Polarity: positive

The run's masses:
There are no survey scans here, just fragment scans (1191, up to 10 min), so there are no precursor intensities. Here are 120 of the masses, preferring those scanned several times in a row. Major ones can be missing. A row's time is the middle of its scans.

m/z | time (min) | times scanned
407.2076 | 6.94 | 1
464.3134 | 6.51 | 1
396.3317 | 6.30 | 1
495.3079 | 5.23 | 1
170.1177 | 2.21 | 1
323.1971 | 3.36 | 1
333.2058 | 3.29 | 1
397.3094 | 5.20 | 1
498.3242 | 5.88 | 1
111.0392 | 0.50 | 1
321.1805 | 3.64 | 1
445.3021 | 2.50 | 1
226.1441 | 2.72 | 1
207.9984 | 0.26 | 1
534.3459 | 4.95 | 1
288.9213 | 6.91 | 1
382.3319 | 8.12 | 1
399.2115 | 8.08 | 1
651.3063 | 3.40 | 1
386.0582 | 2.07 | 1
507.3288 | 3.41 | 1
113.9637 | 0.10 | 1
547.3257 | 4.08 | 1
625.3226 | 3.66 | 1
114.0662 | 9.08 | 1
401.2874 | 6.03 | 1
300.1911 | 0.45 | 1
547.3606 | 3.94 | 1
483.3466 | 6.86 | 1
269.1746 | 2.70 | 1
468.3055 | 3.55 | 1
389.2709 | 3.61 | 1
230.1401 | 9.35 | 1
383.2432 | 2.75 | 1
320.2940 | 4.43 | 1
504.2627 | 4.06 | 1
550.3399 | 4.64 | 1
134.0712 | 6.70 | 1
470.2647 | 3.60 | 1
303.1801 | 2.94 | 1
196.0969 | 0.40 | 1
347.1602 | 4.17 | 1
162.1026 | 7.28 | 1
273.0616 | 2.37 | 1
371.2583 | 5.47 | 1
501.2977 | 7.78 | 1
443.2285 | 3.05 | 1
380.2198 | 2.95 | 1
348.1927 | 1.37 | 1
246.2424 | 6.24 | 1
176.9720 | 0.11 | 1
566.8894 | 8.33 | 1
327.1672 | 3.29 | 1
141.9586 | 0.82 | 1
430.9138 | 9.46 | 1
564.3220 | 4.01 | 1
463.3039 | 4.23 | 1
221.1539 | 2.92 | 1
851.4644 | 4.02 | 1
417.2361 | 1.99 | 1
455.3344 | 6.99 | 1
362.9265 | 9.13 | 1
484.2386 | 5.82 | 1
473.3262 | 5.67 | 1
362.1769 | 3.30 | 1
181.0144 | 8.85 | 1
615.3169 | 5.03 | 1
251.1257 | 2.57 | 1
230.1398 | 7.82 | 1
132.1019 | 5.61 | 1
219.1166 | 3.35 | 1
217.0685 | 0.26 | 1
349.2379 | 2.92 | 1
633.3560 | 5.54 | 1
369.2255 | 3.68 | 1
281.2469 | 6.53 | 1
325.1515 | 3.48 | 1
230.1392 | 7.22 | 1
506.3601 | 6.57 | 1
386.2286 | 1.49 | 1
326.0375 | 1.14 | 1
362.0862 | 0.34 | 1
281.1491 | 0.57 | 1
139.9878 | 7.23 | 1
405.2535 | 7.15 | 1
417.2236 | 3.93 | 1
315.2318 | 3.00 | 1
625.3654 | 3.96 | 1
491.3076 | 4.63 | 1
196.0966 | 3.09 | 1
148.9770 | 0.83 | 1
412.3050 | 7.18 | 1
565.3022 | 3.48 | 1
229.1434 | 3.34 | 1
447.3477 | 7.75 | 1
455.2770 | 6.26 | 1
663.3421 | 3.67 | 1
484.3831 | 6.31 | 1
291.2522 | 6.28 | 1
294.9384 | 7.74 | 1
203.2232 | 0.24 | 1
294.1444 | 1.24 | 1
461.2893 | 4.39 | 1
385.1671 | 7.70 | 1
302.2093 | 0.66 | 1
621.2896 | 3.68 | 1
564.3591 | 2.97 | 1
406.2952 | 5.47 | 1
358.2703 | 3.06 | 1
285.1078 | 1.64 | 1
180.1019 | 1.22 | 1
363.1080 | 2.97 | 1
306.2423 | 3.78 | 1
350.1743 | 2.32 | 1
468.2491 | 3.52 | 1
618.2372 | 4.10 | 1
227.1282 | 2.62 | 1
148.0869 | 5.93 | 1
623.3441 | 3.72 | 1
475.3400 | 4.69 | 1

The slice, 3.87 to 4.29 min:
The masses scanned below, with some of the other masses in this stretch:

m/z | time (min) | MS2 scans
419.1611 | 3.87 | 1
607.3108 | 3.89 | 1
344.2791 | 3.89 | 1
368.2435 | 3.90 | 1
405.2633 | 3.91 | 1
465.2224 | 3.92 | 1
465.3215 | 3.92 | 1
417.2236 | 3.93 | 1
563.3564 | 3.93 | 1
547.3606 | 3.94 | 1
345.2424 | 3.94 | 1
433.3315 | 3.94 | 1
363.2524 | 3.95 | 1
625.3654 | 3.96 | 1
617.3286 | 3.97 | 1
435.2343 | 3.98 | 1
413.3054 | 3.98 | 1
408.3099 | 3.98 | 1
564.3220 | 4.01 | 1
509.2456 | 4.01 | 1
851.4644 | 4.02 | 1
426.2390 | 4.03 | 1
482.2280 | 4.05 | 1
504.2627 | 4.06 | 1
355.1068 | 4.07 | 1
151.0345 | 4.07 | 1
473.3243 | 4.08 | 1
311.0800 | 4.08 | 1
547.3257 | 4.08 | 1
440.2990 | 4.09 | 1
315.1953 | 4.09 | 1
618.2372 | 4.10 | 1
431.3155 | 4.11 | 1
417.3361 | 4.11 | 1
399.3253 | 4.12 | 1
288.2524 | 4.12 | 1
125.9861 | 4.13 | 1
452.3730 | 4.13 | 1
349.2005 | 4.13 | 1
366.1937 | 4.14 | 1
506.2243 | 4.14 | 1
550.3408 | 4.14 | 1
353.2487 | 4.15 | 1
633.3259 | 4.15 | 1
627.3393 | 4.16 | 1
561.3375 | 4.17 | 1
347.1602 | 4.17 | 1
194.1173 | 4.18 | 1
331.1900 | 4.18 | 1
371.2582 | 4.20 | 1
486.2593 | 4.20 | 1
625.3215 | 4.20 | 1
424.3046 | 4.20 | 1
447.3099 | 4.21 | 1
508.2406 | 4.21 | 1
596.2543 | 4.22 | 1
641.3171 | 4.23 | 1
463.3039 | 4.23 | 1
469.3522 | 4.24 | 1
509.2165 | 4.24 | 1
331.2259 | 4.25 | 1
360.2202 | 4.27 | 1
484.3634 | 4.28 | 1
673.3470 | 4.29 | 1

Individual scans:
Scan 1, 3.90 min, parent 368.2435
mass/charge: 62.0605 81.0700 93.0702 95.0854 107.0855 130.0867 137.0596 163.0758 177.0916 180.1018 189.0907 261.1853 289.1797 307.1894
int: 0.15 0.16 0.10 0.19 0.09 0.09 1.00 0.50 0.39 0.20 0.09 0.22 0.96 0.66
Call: Tentative composition C20H34NO5+. Another ion of the same compound would help confirm this.
Annotated peaks: 307.1894 C18H27O4+ (loss of C2H7NO) | 289.1797 C18H25O3+ | 261.1853 C17H25O2+ (loss of C3H9NO3) | 189.0907 C12H13O2+ | 180.1018 C10H14NO2+ (loss of C10H20O3) | 177.0916 C11H13O2+ (loss of C9H21NO3) | 163.0758 C10H11O2+ | 137.0596 C8H9O2+ | 130.0867 C6H12NO2+ | 107.0855 C8H11+ | 95.0854 C7H11+ | 93.0702 C7H9+ | 81.0700 C6H9+ | 62.0605 C2H8NO+

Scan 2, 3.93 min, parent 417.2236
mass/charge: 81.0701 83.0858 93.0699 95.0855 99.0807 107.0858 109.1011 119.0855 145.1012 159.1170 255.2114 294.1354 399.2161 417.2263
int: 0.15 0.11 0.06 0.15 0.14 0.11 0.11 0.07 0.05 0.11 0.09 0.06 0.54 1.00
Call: Ion C22H34NaO6+, likely [M+Na]+ of C22H34O6; structure open.
Annotated peaks: 417.2263 C22H34NaO6+ (precursor) | 399.2161 C22H32NaO5+ (loss of H2O) | 255.2114 C19H27+ (loss of C3H7NaO6) | 159.1170 C12H15+ | 145.1012 C11H13+ | 119.0855 C9H11+ | 109.1011 C8H13+ | 107.0858 C8H11+ | 99.0807 C6H11O+ | 95.0855 C7H11+ | 93.0699 C7H9+ | 83.0858 C6H11+ | 81.0701 C6H9+

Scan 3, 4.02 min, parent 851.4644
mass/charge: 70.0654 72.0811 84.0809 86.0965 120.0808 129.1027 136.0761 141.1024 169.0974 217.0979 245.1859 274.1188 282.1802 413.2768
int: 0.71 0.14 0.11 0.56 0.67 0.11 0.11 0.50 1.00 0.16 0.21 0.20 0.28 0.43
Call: Composition C43H63N8O10+; not identified further.
Annotated peaks: 274.1188 C14H16N3O3+ | 245.1859 C12H25N2O3+ | 217.0979 C12H13N2O2+ | 169.0974 C8H13N2O2+ | 141.1024 C7H13N2O+ | 136.0761 C8H10NO+ | 129.1027 C6H13N2O+ | 120.0808 C8H10N+ | 86.0965 C5H12N+ | 84.0809 C5H10N+ | 72.0811 C4H10N+ | 70.0654 C4H8N+

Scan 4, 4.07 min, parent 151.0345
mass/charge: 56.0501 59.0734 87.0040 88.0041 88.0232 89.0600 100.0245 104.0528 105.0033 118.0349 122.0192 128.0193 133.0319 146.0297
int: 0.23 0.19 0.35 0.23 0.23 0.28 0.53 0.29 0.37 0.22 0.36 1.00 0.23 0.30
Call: Reads as magnesium adduct ion (MgC5H7N2O2+).

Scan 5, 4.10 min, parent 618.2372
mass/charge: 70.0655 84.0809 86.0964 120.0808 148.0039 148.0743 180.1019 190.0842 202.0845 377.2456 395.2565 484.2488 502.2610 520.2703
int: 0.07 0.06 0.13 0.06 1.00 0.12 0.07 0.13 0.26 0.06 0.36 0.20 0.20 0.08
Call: Ion C26H45NNaO10S2+, likely [M+Na]+ of C26H45NO10S2; structure open. Class: Steroids and steroid derivatives.
Annotated peaks: 520.2703 C26H43NNaO6S+ (loss of H2O4S) | 502.2610 C22H41NNaO10+ (loss of C4H4S2) | 202.0845 C10H13NNaO2+ | 190.0842 C9H13NNaO2+ | 180.1019 C10H14NO2+ | 148.0743 C7H11NNaO+ | 120.0808 C8H10N+ | 86.0964 C5H12N+ | 84.0809 C5H10N+ | 70.0655 C4H8N+
Chance of each structure for C26H45NO10S2 [M+Na]+: 6% 3-Sulfocholyltaurine, CC(CCC(=O)NCCS(=O)(=O)O)C1CCC2C3C(O)CC4CC(OS(=O)(=O)O)CCC4(C)C3CC(O)C12C | 4% CC(CCC(=O)NCCS(=O)(=O)O)C1CCC2C3C(OS(=O)(=O)O)CC4CC(O)CCC4(C)C3CC(O)C12C | 90% something else

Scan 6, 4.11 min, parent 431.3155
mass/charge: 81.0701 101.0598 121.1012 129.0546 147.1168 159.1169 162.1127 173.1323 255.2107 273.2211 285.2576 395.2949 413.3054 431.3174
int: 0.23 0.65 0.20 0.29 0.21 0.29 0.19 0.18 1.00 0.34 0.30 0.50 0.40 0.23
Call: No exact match. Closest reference: Tigogenin, CC1CCC2(OC1)OC1CC3C4CCC5CC(O)CCC5(C)C4CCC3(C)C1C2C ([M+H-H2O]+ 399.3258), shifted by +31.9898 (+O2). That gives C27H43O4+. The link is tentative.
Annotated peaks: 431.3174 C27H43O4+ (precursor) | 413.3054 C27H41O3+ (loss of H2O) | 285.2576 C21H33+ (loss of C6H10O4) | 255.2107 C19H27+ (loss of C8H16O4) | 173.1323 C13H17+ | 159.1169 C12H15+ | 147.1168 C11H15+ | 129.0546 C6H9O3+ | 121.1012 C9H13+ | 101.0598 C5H9O2+ | 81.0701 C6H9+

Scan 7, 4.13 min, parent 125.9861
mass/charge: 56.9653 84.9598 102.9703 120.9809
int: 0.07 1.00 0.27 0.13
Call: Reads as calcium adduct ion (CaC3H4NO2+).

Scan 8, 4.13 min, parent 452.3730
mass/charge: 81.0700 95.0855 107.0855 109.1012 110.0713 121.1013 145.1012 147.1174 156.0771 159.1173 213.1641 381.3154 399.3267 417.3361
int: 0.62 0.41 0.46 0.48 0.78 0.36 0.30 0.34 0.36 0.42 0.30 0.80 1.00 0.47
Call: Ion C27H50NO4+, likely [M+NH4]+ of C27H46O4; structure open. Class: Steroids and steroid derivatives.
Annotated peaks: 417.3361 C27H45O3+ (loss of H2O + NH3) | 399.3267 C27H43O2+ (loss of 2 H2O + NH3) | 381.3154 C27H41O+ | 213.1641 C16H21+ | 159.1173 C12H15+ | 147.1174 C11H15+ | 145.1012 C11H13+ | 121.1013 C9H13+ | 109.1012 C8H13+ | 107.0855 C8H11+ | 95.0855 C7H11+ | 81.0700 C6H9+
Chance of each structure for C27H46O4 [M+NH4]+: 12% 3alpha,7alpha,12alpha-trihydroxy-5beta-cholestan-26-al, CC(C=O)CCCC(C)C1CCC2C3C(O)CC4CC(O)CCC4(C)C3CC(O)C12C | 4% 5-Cholestene-3beta,7alpha,12alpha,25-tetrol, CC(CCCC(C)(C)O)C1CCC2C3C(O)C=C4CC(O)CCC4(C)C3CC(O)C12C | 3% CC(CCC(O)C(C)(C)O)C1CCC2C3C(O)CC4CC(=O)CCC4(C)C3CCC12C | 81% something else

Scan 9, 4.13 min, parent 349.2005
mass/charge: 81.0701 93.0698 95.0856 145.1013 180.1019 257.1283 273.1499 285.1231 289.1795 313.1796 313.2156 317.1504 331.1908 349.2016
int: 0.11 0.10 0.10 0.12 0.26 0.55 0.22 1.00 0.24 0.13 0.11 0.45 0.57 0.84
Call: Composition C20H29O5+; not identified further.

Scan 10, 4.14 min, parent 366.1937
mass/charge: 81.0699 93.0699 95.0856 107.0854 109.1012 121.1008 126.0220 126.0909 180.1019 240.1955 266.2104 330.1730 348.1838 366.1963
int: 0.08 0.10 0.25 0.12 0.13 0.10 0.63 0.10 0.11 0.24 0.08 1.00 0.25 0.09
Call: Ion C16H32NO6S+, likely [M+H]+ of C16H31NO6S; structure open. Class: Fatty Acyls.
Annotated peaks: 366.1963 C16H32NO6S+ (precursor) | 348.1838 C16H30NO5S+ (loss of H2O) | 330.1730 C16H28NO4S+ (loss of 2 H2O) | 266.2104 C16H28NO2+ | 240.1955 C14H26NO2+ (loss of C2H6O4S) | 180.1019 C10H14NO2+ | 126.0909 C7H12NO+ | 126.0220 C2H8NO3S+ | 121.1008 C9H13+ | 109.1012 C8H13+ | 107.0854 C8H11+ | 95.0856 C7H11+ | 93.0699 C7H9+ | 81.0699 C6H9+
Chance of each structure for C16H31NO6S [M+H]+: 18% O=C(O)CCCCCCCCCCCCC(=O)NCCS(=O)(=O)O (in silico) | 82% something else

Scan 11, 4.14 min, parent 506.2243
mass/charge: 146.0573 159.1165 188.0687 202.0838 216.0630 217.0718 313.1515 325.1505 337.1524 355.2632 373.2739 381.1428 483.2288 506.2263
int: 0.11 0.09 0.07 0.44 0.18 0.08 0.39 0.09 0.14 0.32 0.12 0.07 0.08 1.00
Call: Ion C26H33N3NaO6+, likely [M+Na]+ of C26H33N3O6; structure open.
Annotated peaks: 506.2263 C26H33N3NaO6+ (precursor) | 381.1428 C19H22N2NaO5+ (loss of C7H11NO) | 337.1524 C18H22N2NaO3+ (loss of C8H11NO3) | 313.1515 C16H22N2NaO3+ (loss of C10H11NO3) | 217.0718 C9H13O6+ | 216.0630 C10H11NNaO3+ | 202.0838 C10H13NNaO2+ | 188.0687 C9H11NNaO2+ | 159.1165 C12H15+ | 146.0573 C7H9NNaO+

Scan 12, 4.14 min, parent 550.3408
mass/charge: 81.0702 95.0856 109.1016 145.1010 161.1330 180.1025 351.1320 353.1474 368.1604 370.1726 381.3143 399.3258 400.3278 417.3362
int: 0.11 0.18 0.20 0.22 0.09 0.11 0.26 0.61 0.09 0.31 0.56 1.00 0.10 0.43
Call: Composition C27H52NO8S+; not identified further.

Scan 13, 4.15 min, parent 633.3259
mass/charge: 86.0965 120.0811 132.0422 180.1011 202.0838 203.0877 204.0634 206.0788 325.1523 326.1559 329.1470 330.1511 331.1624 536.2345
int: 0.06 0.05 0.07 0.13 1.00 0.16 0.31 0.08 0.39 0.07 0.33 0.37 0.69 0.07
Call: Ion C33H46N4NaO7+, likely [M+Na]+ of C33H46N4O7; structure open. Another ion of the same compound would help confirm this.
Annotated peaks: 206.0788 C9H13NNaO3+ | 204.0634 C9H11NNaO3+ | 202.0838 C10H13NNaO2+ | 132.0422 C6H7NNaO+ | 120.0811 C8H10N+ | 86.0965 C5H12N+

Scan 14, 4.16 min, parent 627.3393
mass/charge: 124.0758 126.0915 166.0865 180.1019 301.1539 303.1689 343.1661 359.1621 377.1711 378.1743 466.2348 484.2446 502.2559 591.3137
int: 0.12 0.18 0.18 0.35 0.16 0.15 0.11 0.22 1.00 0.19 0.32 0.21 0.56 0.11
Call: Ion C33H47N4O8+, likely [M+H]+ of C33H46N4O8; structure open. Class: Tetrapyrroles and derivatives.
Annotated peaks: 502.2559 C26H36N3O7+ (loss of C7H11NO) | 484.2446 C26H34N3O6+ (loss of C7H13NO2) | 466.2348 C26H32N3O5+ (loss of C7H15NO3) | 377.1711 C19H25N2O6+ | 359.1621 C19H23N2O5+ | 343.1661 C19H23N2O4+ | 301.1539 C17H21N2O3+ | 180.1019 C10H14NO2+ | 166.0865 C9H12NO2+ | 126.0915 C7H12NO+ | 124.0758 C7H10NO+

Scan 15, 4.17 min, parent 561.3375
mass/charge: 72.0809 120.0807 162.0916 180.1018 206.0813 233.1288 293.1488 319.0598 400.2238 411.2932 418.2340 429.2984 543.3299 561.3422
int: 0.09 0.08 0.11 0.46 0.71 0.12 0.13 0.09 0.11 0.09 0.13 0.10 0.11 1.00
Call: Small ions: 120.0807 C8H10N+, 72.0809 C4H10N+. No confident formula. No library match.

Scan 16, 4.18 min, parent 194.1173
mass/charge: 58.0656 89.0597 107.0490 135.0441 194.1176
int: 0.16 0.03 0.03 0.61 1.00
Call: [M]+ of C11H16NO2; best candidate, uncertain: (4-carboxyphenyl)methyl-trimethylazanium, C[N+](C)(C)Cc1ccc(C(=O)O)cc1.
Annotated peaks: 194.1176 C11H16NO2+ (precursor) | 135.0441 C8H7O2+ (loss of C3H9N) | 107.0490 C7H7O+ (loss of C4H9NO) | 58.0656 C3H8N+ (loss of C8H8O2)
Chance of each structure for C11H16NO2 [M]+: 58% (4-carboxyphenyl)methyl-trimethylazanium, C[N+](C)(C)Cc1ccc(C(=O)O)cc1 | 6% (3-carboxyphenyl)methyl-trimethylazanium, C[N+](C)(C)Cc1cccc(C(=O)O)c1 | 36% something else

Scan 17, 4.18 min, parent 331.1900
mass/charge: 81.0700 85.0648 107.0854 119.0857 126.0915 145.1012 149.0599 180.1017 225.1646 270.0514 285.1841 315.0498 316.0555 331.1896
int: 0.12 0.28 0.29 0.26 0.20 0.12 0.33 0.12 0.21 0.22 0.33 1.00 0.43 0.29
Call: Composition C20H27O4+; not identified further.
Annotated peaks: 331.1896 C20H27O4+ (precursor) | 285.1841 C19H25O2+ (loss of CH2O2) | 225.1646 C17H21+ (loss of C3H6O4) | 149.0599 C9H9O2+ (loss of C11H18O2) | 145.1012 C11H13+ (loss of C9H14O4) | 119.0857 C9H11+ | 107.0854 C8H11+ | 85.0648 C5H9O+ | 81.0700 C6H9+

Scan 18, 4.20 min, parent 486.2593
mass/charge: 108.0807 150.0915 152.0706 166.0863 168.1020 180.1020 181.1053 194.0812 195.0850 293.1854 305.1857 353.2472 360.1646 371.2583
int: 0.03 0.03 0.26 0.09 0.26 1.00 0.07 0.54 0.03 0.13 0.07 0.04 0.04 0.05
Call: Ion C26H36N3O6+, likely [M+H]+ of C26H35N3O6; structure open.
Annotated peaks: 371.2583 C24H35O3+ (loss of C2HN3O3) | 353.2472 C24H33O2+ (loss of C2H3N3O4) | 305.1857 C17H25N2O3+ (loss of C9H11NO3) | 293.1854 C16H25N2O3+ (loss of C10H11NO3) | 194.0812 C10H12NO3+ | 180.1020 C10H14NO2+ | 168.1020 C9H14NO2+ | 166.0863 C9H12NO2+ | 152.0706 C8H10NO2+
Chance of each structure for C26H35N3O6 [M+H]+: 12% CCC1C(=O)NC(Cc2[nH]c(Cc3[nH]c(C=O)c(C)c3CCC(=O)O)c(CCC(=O)O)c2C)C1C (in silico) | 88% something else

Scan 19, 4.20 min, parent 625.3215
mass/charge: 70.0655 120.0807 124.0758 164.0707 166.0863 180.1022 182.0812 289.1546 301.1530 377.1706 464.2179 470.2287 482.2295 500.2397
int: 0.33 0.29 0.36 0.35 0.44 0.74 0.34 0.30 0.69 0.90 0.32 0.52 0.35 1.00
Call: Ion C33H45N4O8+, likely [M+H]+ of C33H44N4O8; structure open. Class: Tetrapyrroles and derivatives.
Annotated peaks: 500.2397 C26H34N3O7+ (loss of C7H11NO) | 482.2295 C26H32N3O6+ (loss of C7H13NO2) | 470.2287 C25H32N3O6+ (loss of C8H13NO2) | 464.2179 C26H30N3O5+ (loss of C7H15NO3) | 377.1706 C19H25N2O6+ | 301.1530 C14H23NO6+• | 289.1546 C16H21N2O3+ | 182.0812 C9H12NO3+ | 180.1022 C10H14NO2+ | 166.0863 C9H12NO2+ | 164.0707 C9H10NO2+ | 124.0758 C7H10NO+ | 120.0807 C8H10N+ | 70.0655 C4H8N+

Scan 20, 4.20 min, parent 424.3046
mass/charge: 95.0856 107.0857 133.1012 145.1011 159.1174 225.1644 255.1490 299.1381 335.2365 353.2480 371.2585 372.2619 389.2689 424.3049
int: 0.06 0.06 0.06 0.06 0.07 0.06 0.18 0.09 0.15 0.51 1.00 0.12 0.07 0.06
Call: Formula C24H38O5, ion [M+NH4]+. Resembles 3-Dehydrocholic acid (CC(CCC(=O)O)C1CCC2C3C(O)CC4CC(=O)CCC4(C)C3CC(O)C12C) but not peak for peak; possibly an isomer. Belongs to Lipids and lipid-like molecules > Steroids and steroid derivatives.
Annotated peaks: 424.3049 C24H42NO5+ (precursor) | 371.2585 C24H35O3+ (loss of 2 H2O + NH3) | 353.2480 C24H33O2+ | 335.2365 C24H31O+ | 159.1174 C12H15+ | 145.1011 C11H13+ | 133.1012 C10H13+ | 107.0857 C8H11+ | 95.0856 C7H11+

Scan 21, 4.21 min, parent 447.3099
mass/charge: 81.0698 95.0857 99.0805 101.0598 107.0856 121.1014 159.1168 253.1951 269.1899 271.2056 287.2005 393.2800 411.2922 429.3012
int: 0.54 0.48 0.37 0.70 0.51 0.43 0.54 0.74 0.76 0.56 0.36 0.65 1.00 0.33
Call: Composition C27H43O5+; not identified further.
Annotated peaks: 429.3012 C27H41O4+ (loss of H2O) | 393.2800 C27H37O2+ (loss of 3 H2O) | 287.2005 C19H27O2+ (loss of C8H16O3) | 271.2056 C19H27O+ (loss of C8H16O4) | 269.1899 C19H25O+ (loss of C8H18O4) | 253.1951 C19H25+ (loss of C8H18O5) | 159.1168 C12H15+ | 121.1014 C9H13+ | 107.0856 C8H11+ | 101.0598 C5H9O2+ | 99.0805 C6H11O+ | 95.0857 C7H11+ | 81.0698 C6H9+

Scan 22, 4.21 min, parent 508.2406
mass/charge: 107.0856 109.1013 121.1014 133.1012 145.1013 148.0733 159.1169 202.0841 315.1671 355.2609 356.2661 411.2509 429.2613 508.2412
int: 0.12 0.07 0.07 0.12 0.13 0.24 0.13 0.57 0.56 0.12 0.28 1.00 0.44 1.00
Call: Appears at about the same time as scan 18, and together they fit one molecule, C26H35N3O6, as [M+H]+ there and [M+Na]+ here. The ion is then C26H35N3NaO6+.
Annotated peaks: 508.2412 C26H35N3NaO6+ (precursor) | 429.2613 C24H35N3O4+• | 315.1671 C16H24N2NaO3+ (loss of C10H11NO3) | 202.0841 C10H13NNaO2+ | 159.1169 C12H15+ | 148.0733 C7H11NNaO+ | 145.1013 C11H13+ | 133.1012 C10H13+ | 121.1014 C9H13+ | 109.1013 C8H13+ | 107.0856 C8H11+

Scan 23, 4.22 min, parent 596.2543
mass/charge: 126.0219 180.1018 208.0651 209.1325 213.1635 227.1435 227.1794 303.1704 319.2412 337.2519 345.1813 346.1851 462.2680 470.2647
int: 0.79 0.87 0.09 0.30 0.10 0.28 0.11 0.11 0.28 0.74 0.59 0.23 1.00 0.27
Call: [M+H]+ of C26H45NO10S2; a weak lead is 3-Sulfocholyltaurine, CC(CCC(=O)NCCS(=O)(=O)O)C1CCC2C3C(O)CC4CC(OS(=O)(=O)O)CCC4(C)C3CC(O)C12C or something close to it. Class: Steroids and steroid derivatives.
Annotated peaks: 462.2680 C22H40NO9+ (loss of C4H6OS2) | 337.2519 C24H33O+ | 319.2412 C24H31+ | 227.1794 C17H23+ | 227.1435 C16H19O+ | 213.1635 C16H21+ | 209.1325 C16H17+ | 180.1018 C10H14NO2+ | 126.0219 C2H8NO3S+
Chance of each structure for C26H45NO10S2 [M+H]+: 13% 3-Sulfocholyltaurine, CC(CCC(=O)NCCS(=O)(=O)O)C1CCC2C3C(O)CC4CC(OS(=O)(=O)O)CCC4(C)C3CC(O)C12C | 5% CC(CCC(=O)NCCS(=O)(=O)O)C1CCC2C3C(OS(=O)(=O)O)CC4CC(O)CCC4(C)C3CC(O)C12C | 4% CC(CCC(=O)NCCS(=O)(=O)O)C1CCC2C3C(O)CC4CC(O)CCC4(C)C3CC(OS(=O)(=O)O)C12C (in silico) | 3% CC(CCC(=O)NCCS(=O)(=O)O)C1CCC2C3C(OS(=O)(=O)O)C(O)C4CC(O)CCC4(C)C3CCC12C | 75% something else

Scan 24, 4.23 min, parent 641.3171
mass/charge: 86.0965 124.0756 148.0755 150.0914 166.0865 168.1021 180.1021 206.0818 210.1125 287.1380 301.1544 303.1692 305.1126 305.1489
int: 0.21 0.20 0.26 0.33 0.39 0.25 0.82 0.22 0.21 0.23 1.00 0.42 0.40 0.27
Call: Small ions: 150.0914 C9H12NO+, 86.0965 C5H12N+. No confident formula. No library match.

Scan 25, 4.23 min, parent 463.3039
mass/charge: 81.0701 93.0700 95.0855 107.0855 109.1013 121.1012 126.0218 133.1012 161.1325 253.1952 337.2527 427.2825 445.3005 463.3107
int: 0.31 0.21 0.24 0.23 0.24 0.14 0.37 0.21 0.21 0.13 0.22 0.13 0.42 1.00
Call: Precursor loses 2 H2O to 427.2825. Small ions: 161.1325 C12H17+, 133.1012 C10H13+, 121.1012 C9H13+, 109.1013 C8H13+, 107.0855 C8H11+, 95.0855 C7H11+, 93.0700 C7H9+, 81.0701 C6H9+. No confident formula. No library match.

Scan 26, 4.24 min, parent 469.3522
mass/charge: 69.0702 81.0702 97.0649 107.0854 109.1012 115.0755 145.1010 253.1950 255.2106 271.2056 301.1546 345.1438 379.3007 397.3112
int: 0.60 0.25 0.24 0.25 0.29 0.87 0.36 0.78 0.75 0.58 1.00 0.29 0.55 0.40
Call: Small ions: 145.1010 C11H13+, 115.0755 C6H11O2+, 109.1012 C8H13+, 107.0854 C8H11+, 97.0649 C6H9O+, 81.0702 C6H9+, 69.0702 C5H9+. No confident formula. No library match.

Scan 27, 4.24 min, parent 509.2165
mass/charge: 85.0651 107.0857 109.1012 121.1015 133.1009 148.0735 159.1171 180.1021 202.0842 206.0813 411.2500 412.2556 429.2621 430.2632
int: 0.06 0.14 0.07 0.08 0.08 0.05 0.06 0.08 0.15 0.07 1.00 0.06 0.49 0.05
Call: Ion C24H38NaO8S+, likely [M+Na]+ of C24H38O8S; structure open. Class: Steroids and steroid derivatives.
Annotated peaks: 429.2621 C24H38NaO5+ (loss of SO3) | 411.2500 C24H36NaO4+ (loss of H2O4S) | 159.1171 C12H15+ | 133.1009 C10H13+ | 121.1015 C9H13+ | 109.1012 C8H13+ | 107.0857 C8H11+ | 85.0651 C5H9O+
Chance of each structure for C24H38O8S [M+Na]+: 7% CC(CCC(=O)O)C1CCC2C3C(OS(=O)(=O)O)CC4CC(=O)CCC4(C)C3CC(O)C12C | 4% CC(CCC(=O)O)C1CCC2C3C(O)CC4CC(OS(=O)(=O)O)CCC4(C)C3CC(=O)C12C (in silico) | 89% something else

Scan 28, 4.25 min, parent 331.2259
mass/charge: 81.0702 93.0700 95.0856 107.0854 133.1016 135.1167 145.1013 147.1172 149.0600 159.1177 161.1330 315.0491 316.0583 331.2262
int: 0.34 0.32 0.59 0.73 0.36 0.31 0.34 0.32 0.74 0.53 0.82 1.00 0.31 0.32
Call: Ion C21H31O3+, likely [M+H]+ of C21H30O3; structure open. Class: Steroids and steroid derivatives.
Annotated peaks: 331.2262 C21H31O3+ (precursor) | 161.1330 C12H17+ (loss of C9H14O3) | 159.1177 C12H15+ (loss of C9H16O3) | 149.0600 C9H9O2+ (loss of C12H22O) | 147.1172 C11H15+ (loss of C10H16O3) | 145.1013 C11H13+ (loss of C10H18O3) | 135.1167 C10H15+ (loss of C11H16O3) | 133.1016 C10H13+ (loss of C11H18O3) | 107.0854 C8H11+ | 95.0856 C7H11+ | 93.0700 C7H9+ | 81.0702 C6H9+
Chance of each structure for C21H30O3 [M+H]+: 19% Bezisterim, C#CC1(O)CCC2C3C(O)C=C4CC(O)CCC4(C)C3CCC21C | 11% CC(=O)C1C(=O)C(=O)C2C3CCC4CCCCC4(C)C3CCC12C | 6% CC12CCCCC1CCC1C2CCC2(C)C(C(=O)C=O)C(=O)CC12 | 6% CC12CCC3C(CCC4CCCCC43C)C1CC=C2C(=O)C(=O)O | 6% CC12CCC3C(CCC4CC(CC(=O)O)=CCC43C)C1CCC2=O | 52% something else

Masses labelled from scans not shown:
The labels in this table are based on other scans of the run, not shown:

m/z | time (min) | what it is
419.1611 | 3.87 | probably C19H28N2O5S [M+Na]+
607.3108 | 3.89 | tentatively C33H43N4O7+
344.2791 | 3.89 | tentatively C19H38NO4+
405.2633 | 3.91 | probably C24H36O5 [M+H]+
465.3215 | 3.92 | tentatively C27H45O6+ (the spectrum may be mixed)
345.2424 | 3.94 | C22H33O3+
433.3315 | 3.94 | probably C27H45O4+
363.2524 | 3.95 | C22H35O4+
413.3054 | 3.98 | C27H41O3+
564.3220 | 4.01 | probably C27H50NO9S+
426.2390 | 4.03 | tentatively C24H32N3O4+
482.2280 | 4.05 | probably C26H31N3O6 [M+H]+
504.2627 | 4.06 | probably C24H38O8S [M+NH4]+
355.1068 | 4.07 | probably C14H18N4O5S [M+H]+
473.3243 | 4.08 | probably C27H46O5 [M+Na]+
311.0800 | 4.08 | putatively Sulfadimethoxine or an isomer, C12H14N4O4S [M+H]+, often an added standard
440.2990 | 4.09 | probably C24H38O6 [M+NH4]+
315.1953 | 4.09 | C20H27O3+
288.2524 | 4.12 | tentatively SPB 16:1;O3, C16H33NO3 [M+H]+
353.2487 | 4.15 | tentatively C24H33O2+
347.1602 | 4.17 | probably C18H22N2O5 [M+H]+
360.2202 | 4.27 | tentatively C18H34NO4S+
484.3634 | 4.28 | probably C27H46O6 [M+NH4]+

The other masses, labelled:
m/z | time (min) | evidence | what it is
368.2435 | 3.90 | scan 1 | tentatively C20H34NO5+
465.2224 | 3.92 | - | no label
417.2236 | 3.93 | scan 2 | probably C22H34O6 [M+Na]+
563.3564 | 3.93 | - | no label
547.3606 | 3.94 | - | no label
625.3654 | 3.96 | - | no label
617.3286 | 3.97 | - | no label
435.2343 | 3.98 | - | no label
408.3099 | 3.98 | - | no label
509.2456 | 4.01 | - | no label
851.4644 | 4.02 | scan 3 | C43H63N8O10+
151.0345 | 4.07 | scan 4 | probably a magnesium adduct ion
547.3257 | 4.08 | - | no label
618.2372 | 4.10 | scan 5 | probably C26H45NO10S2 [M+Na]+
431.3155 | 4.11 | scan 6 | C27H43O4+
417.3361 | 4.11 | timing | probably [M+H-H2O]+ of the molecule that gives 452.3730 (C27H46O4)
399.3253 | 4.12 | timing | probably [M+H-2H2O]+ of the molecule that gives 452.3730 (C27H46O4)
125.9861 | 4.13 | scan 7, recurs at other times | probably a calcium adduct ion (perhaps background, or a peak's tail)
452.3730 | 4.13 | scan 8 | probably C27H46O4 [M+NH4]+
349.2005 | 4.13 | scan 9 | probably C20H29O5+
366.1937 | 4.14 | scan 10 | probably C16H31NO6S [M+H]+
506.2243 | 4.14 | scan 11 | probably C26H33N3O6 [M+Na]+
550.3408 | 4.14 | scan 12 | probably C27H52NO8S+
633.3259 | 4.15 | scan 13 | probably C33H46N4O7 [M+Na]+
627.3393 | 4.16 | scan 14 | probably C33H46N4O8 [M+H]+
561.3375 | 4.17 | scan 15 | no label
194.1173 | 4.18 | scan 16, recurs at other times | tentatively (4-carboxyphenyl)methyl-trimethylazanium, C11H16NO2 [M]+, usually a lab contaminant (perhaps background, or a peak's tail)
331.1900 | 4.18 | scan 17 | C20H27O4+
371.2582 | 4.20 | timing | probably [M+H-2H2O]+ of the molecule that gives 424.3046 (tentatively 3-Dehydrocholic acid or an isomer)
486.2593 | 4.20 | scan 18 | probably C26H35N3O6 [M+H]+
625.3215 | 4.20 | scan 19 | probably C33H44N4O8 [M+H]+
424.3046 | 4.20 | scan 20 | tentatively 3-Dehydrocholic acid or an isomer, C24H38O5 [M+NH4]+
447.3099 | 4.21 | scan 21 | C27H43O5+
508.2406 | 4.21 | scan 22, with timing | probably [M+Na]+ of the molecule that gives 486.2593 (C26H35N3O6)
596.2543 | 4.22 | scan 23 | tentatively 3-Sulfocholyltaurine or an isomer, C26H45NO10S2 [M+H]+
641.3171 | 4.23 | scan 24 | no label
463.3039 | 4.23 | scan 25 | no label
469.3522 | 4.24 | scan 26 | no label
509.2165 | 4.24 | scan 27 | probably C24H38O8S [M+Na]+
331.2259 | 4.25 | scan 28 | probably C21H30O3 [M+H]+
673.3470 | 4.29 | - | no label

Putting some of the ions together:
- At 4.13 min, 3 masses probably come from one molecule, C27H46O4: 452.3730 [M+NH4]+, 417.3361 [M+H-H2O]+ and 399.3253 [M+H-2H2O]+.
- At 4.20 min, 2 masses probably come from one molecule, C26H35N3O6: 486.2593 [M+H]+ and 508.2406 [M+Na]+.
- At 4.20 min, 2 masses probably come from one molecule, tentatively 3-Dehydrocholic acid or an isomer (C24H38O5): 424.3046 [M+NH4]+ and 371.2582 [M+H-2H2O]+.